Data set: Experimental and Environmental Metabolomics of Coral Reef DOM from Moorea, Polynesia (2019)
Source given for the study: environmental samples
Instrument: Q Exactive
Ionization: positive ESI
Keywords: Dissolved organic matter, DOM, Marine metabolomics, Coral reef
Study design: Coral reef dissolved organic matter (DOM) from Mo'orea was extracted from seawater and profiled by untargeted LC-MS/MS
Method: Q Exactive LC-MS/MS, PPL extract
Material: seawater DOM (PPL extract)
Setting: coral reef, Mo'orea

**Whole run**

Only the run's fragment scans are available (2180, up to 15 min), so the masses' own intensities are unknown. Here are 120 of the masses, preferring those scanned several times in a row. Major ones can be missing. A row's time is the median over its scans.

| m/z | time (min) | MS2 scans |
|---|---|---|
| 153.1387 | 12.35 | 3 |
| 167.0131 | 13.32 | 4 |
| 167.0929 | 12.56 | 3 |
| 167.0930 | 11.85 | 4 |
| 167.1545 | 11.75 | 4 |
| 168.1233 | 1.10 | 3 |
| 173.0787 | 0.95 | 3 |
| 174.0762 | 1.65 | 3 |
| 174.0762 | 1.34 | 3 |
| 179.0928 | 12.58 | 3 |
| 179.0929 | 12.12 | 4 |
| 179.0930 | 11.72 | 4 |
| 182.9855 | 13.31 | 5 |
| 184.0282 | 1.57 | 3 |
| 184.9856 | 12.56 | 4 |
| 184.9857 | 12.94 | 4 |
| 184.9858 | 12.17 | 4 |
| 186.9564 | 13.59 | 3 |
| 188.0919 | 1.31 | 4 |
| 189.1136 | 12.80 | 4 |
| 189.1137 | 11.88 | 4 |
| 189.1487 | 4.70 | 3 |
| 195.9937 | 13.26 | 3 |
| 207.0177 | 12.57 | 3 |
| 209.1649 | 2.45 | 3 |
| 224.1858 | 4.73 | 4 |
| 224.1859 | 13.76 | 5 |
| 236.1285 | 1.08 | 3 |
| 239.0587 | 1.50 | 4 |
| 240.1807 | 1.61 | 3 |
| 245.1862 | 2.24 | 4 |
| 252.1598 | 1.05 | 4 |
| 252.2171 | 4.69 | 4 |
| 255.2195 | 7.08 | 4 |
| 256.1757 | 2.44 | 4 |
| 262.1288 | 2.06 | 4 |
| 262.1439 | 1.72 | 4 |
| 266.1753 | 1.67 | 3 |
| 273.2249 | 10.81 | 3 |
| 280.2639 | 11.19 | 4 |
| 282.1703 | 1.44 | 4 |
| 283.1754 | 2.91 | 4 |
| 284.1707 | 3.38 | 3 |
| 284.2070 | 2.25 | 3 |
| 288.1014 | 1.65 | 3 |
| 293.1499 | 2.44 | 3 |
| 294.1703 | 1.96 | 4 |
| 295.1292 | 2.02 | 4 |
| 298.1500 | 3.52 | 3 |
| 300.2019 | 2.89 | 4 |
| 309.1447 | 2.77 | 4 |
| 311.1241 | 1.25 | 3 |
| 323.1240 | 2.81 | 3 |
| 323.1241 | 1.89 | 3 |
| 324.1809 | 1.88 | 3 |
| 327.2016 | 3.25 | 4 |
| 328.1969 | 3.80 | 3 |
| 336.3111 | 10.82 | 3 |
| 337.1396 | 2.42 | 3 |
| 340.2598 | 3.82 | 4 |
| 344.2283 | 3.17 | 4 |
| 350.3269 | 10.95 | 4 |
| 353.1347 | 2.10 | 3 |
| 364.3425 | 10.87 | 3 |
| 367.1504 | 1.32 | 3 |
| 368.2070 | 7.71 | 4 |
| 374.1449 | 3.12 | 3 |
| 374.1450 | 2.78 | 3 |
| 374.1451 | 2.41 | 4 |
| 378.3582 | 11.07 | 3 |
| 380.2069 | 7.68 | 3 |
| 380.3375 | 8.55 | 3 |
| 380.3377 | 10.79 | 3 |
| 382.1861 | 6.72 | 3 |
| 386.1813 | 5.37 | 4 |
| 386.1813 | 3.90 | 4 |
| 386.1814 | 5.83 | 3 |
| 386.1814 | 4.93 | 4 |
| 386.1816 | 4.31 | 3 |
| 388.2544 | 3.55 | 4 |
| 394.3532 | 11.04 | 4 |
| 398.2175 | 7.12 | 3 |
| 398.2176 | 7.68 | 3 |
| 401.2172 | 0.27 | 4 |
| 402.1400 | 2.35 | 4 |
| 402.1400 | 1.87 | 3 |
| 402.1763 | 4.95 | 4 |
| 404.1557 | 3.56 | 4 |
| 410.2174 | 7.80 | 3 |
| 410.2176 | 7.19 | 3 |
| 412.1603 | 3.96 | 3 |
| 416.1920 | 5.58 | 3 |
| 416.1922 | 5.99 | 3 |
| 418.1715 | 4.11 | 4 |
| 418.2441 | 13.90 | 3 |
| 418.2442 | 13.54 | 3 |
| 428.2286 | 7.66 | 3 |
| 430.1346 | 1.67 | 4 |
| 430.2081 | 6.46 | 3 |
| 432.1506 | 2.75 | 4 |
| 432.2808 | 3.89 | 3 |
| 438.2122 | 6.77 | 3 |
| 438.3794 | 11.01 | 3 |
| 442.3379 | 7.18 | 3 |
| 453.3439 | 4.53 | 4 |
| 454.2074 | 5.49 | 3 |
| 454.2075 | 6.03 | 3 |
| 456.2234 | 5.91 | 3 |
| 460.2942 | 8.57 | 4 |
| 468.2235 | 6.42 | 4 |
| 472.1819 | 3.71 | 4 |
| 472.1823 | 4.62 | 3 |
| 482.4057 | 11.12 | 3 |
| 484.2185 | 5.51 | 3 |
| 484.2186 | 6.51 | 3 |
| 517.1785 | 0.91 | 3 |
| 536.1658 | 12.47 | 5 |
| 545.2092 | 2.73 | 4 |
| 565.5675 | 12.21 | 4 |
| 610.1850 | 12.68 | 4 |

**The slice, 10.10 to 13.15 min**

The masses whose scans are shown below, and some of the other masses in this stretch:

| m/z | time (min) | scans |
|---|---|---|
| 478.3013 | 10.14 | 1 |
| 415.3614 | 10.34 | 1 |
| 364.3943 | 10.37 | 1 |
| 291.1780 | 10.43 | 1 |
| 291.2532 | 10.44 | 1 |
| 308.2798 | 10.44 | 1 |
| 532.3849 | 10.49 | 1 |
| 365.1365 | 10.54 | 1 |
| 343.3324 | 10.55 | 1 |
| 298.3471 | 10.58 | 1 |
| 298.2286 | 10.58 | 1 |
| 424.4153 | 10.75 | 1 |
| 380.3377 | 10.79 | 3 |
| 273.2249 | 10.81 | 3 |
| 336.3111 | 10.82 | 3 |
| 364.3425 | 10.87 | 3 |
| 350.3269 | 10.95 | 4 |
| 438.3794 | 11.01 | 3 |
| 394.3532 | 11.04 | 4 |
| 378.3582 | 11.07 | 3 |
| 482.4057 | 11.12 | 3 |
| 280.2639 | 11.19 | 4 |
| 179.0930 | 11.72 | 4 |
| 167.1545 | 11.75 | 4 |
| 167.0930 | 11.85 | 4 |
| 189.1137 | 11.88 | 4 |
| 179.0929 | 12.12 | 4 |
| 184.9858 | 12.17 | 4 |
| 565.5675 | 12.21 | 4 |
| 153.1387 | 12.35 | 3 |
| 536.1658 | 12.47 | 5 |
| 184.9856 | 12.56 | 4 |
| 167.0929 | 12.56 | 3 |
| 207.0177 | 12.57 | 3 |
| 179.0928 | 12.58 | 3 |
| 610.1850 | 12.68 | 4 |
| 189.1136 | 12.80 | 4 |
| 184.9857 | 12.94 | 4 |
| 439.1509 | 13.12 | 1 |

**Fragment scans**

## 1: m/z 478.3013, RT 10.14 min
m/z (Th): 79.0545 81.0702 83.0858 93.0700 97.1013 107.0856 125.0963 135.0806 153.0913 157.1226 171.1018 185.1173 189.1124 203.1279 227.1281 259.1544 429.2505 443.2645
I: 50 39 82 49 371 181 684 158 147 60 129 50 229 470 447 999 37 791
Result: Ion formula probably C23H44NO9+.
Peak assignments:
- 443.2645 = C23H39O8+ (loss of H2O + NH3)
- 259.1544 = C13H23O5+
- 227.1281 = C12H19O4+
- 203.1279 = C10H19O4+
- 189.1124 = C9H17O4+
- 185.1173 = C10H17O3+
- 171.1018 = C9H15O3+
- 157.1226 = C9H17O2+
- 153.0913 = C9H13O2+
- 135.0806 = C9H11O+
- 125.0963 = C8H13O+
- 107.0856 = C8H11+
- 97.1013 = C7H13+
- 93.0700 = C7H9+
- 83.0858 = C6H11+
- 79.0545 = C6H7+

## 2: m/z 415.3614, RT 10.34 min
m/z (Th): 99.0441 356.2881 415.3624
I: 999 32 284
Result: Probably CAR 17:0, C24H48NO4, as [M]+. What was isolated is the M+1 isotope of that ion. Confidence 0.70.

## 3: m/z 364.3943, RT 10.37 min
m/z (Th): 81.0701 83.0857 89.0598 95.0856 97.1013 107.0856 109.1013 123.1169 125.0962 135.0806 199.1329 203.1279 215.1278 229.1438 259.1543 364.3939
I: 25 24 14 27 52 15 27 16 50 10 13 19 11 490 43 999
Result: Low-mass fragments fit 125.0962 C8H13O+, 109.1013 C8H13+, 97.1013 C7H13+, 95.0856 C7H11+, 81.0701 C6H9+.

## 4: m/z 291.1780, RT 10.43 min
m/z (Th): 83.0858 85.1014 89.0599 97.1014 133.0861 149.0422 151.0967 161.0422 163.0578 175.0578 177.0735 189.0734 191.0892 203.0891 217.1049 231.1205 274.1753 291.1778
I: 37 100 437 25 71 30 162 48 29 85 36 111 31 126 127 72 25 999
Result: Ion formula probably C18H27OS+. A better scan would help confirm this.

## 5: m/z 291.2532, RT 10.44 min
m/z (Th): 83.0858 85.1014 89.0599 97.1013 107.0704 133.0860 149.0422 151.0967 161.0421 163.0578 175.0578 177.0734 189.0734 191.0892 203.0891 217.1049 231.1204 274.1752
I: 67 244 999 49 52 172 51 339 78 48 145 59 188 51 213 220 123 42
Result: [M+H]+ of C16H34O4; a weak lead is 2-[2-(2-decoxyethoxy)ethoxy]ethanol, CCCCCCCCCCOCCOCCOCCO or something close to it. Confidence 0.54. Likely class: Organooxygen compounds.
Peak assignments:
- 151.0967 = C6H15O4+ (loss of C10H20)
- 107.0704 = C4H11O3+ (loss of C12H24O)
- 97.1013 = C7H13+
- 85.1014 = C6H13+
- 83.0858 = C6H11+

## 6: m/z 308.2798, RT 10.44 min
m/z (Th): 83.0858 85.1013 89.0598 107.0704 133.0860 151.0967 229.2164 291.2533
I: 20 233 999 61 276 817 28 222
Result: Appears at about the same time as scan 5, and the two masses fit one molecule, C16H34O4, as [M+H]+ there and [M+NH4]+ here. [M+NH4]+ of C16H34O4; a weak lead is 2-[2-(2-decoxyethoxy)ethoxy]ethanol, CCCCCCCCCCOCCOCCOCCO or something close to it. Confidence 0.56. Likely class: Organooxygen compounds.
Peak assignments:
- 291.2533 = C16H35O4+ (loss of NH3)
- 151.0967 = C6H15O4+ (loss of C10H23N)
- 107.0704 = C4H11O3+
- 85.1013 = C6H13+

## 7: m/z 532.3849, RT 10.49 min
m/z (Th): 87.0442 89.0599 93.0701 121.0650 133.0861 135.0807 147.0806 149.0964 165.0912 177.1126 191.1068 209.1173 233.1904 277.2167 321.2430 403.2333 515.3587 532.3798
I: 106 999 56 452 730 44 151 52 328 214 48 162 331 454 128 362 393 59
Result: [M+NH4]+ of C28H50O8, probably CC(C)(C)CC(C)(C)c1ccc(OCCOCCOCCOCCOCCOCCOCCO)cc1. Confidence 0.74. Likely class: Benzene and substituted derivatives.
Peak assignments:
- 532.3798 = C28H54NO8+ (precursor)
- 515.3587 = C28H51O8+ (loss of NH3)
- 403.2333 = C20H35O8+ (loss of C8H19N)
- 277.2167 = C18H29O2+
- 233.1904 = C16H25O+
- 209.1173 = C12H17O3+
- 191.1068 = C12H15O2+
- 165.0912 = C10H13O2+
- 149.0964 = C10H13O+
- 147.0806 = C10H11O+
- 135.0807 = C9H11O+
- 121.0650 = C8H9O+
- 93.0701 = C7H9+
- 87.0442 = C4H7O2+
Chance of each structure for C28H50O8 [M+NH4]+:
- CC(C)(C)CC(C)(C)c1ccc(OCCOCCOCCOCCOCCOCCOCCO)cc1, p=0.74
- not listed, p=0.26

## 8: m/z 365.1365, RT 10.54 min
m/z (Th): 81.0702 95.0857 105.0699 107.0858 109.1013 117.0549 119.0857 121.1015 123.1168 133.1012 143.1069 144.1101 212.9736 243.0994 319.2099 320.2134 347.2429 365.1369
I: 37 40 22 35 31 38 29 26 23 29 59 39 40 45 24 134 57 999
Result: Likely formula C20H22O5 ([M+Na]+, ion C20H22NaO5+). Confidence 0.91.
Peak assignments:
- 365.1369 = C20H22NaO5+ (precursor)
- 243.0994 = C13H16NaO3+ (loss of C7H6O2)
- 143.1069 = C8H15O2+
- 133.1012 = C10H13+
- 123.1168 = C9H15+
- 121.1015 = C9H13+
- 119.0857 = C9H11+
- 117.0549 = C5H9O3+
- 109.1013 = C8H13+
- 107.0858 = C8H11+
- 105.0699 = C8H9+
- 95.0857 = C7H11+
- 81.0702 = C6H9+

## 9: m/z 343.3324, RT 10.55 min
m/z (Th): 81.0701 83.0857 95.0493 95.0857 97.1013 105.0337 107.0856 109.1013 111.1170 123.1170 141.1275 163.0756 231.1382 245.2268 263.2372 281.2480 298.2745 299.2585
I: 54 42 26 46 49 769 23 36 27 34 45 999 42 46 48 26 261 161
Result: Precursor loses C2H7N to 298.2745. Low-mass fragments fit 81.0701 C6H9+. Ranked ion formulas (unconfirmed): C20H43N2O2+ 0.41.

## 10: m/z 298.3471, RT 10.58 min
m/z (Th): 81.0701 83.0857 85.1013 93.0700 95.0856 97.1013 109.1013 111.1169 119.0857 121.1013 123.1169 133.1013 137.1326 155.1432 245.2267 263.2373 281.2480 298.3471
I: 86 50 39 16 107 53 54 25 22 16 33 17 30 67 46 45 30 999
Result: Ion formula probably C20H44N+.

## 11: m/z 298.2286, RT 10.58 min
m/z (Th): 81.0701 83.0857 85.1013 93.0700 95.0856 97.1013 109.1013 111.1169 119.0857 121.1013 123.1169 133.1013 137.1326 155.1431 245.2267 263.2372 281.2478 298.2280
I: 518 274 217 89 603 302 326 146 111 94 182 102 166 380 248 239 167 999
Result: Low-mass fragments fit 137.1326 C10H17+, 133.1013 C10H13+, 123.1169 C9H15+, 121.1013 C9H13+, 119.0857 C9H11+, 111.1169 C8H15+, 109.1013 C8H13+, 97.1013 C7H13+, 95.0856 C7H11+, 93.0700 C7H9+, 85.1013 C6H13+, 83.0857 C6H11+, 81.0701 C6H9+.

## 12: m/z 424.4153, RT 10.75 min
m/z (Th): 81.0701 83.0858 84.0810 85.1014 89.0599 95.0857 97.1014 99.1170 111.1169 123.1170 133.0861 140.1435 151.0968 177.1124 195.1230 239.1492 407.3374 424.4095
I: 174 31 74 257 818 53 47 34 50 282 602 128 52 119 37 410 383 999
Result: Low-mass fragments fit 151.0968 C6H15O4+, 140.1435 C9H18N+, 133.0861 C6H13O3+, 123.1170 C9H15+, 111.1169 C8H15+, 97.1014 C7H13+, 95.0857 C7H11+, 89.0599 C4H9O2+, 85.1014 C6H13+, 84.0810 C5H10N+, 81.0701 C6H9+. Often a marker: 133.0861 (polyethylene glycol unit), 89.0599 (polyethylene glycol unit); isomers are possible.

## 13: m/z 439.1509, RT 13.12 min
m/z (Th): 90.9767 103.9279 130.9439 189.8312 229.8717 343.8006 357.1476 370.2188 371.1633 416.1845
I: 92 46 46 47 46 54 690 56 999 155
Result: Ranked ion formulas (unconfirmed): C26H24NaO5+ 0.17; C21H28O8P+ 0.09.

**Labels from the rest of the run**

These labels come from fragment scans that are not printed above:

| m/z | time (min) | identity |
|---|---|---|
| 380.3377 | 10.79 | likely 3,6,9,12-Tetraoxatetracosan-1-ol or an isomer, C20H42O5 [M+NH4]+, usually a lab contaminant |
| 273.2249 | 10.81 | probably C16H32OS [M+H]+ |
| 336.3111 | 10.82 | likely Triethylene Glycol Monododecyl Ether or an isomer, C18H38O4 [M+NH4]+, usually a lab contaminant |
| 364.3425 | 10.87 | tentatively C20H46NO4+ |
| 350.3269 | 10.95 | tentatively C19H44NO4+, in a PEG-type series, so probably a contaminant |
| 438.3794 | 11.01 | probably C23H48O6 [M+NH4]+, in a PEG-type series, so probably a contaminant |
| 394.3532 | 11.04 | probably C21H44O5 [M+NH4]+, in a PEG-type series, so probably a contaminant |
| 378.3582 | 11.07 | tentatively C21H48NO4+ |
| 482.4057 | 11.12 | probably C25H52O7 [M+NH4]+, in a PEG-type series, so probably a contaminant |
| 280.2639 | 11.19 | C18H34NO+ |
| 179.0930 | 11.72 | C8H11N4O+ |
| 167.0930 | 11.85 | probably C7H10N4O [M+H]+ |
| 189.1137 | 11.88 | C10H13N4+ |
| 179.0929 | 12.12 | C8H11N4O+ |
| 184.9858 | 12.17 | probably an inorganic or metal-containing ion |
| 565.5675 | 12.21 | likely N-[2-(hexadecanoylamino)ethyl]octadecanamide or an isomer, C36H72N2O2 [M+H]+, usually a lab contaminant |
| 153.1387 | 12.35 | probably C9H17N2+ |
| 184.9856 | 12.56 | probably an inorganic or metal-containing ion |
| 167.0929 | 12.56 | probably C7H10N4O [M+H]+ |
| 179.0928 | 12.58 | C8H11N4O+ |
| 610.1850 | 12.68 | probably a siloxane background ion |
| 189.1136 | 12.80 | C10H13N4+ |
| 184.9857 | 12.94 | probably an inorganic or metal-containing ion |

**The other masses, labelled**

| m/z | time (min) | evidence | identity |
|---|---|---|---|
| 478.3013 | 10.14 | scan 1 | tentatively C23H44NO9+ |
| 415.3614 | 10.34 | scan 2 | perhaps an isotope peak of C24H48NO4+ |
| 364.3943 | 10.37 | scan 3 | not assigned |
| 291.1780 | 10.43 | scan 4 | tentatively C18H27OS+ |
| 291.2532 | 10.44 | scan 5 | tentatively 2-[2-(2-decoxyethoxy)ethoxy]ethanol or an isomer, C16H34O4 [M+H]+, usually a lab contaminant |
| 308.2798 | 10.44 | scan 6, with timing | probably [M+NH4]+ of the molecule that gives 291.2532 (tentatively 2-[2-(2-decoxyethoxy)ethoxy]ethanol or an isomer), usually a lab contaminant |
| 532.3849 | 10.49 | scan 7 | likely CC(C)(C)CC(C)(C)c1ccc(OCCOCCOCCOCCOCCOCCOCCO)cc1, C28H50O8 [M+NH4]+, usually a lab contaminant |
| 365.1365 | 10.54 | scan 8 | probably C20H22O5 [M+Na]+ |
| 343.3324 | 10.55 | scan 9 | not assigned |
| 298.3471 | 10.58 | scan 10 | tentatively C20H44N+ |
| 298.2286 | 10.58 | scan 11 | not assigned |
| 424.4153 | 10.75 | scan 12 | not assigned |
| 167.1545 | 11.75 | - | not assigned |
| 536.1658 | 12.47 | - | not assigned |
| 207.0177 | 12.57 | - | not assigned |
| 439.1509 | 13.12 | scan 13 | not assigned |

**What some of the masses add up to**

- At 10.44 min, 2 masses probably come from one molecule, tentatively 2-[2-(2-decoxyethoxy)ethoxy]ethanol or an isomer (C16H34O4), usually a lab contaminant: 291.2532 [M+H]+ and 308.2798 [M+NH4]+.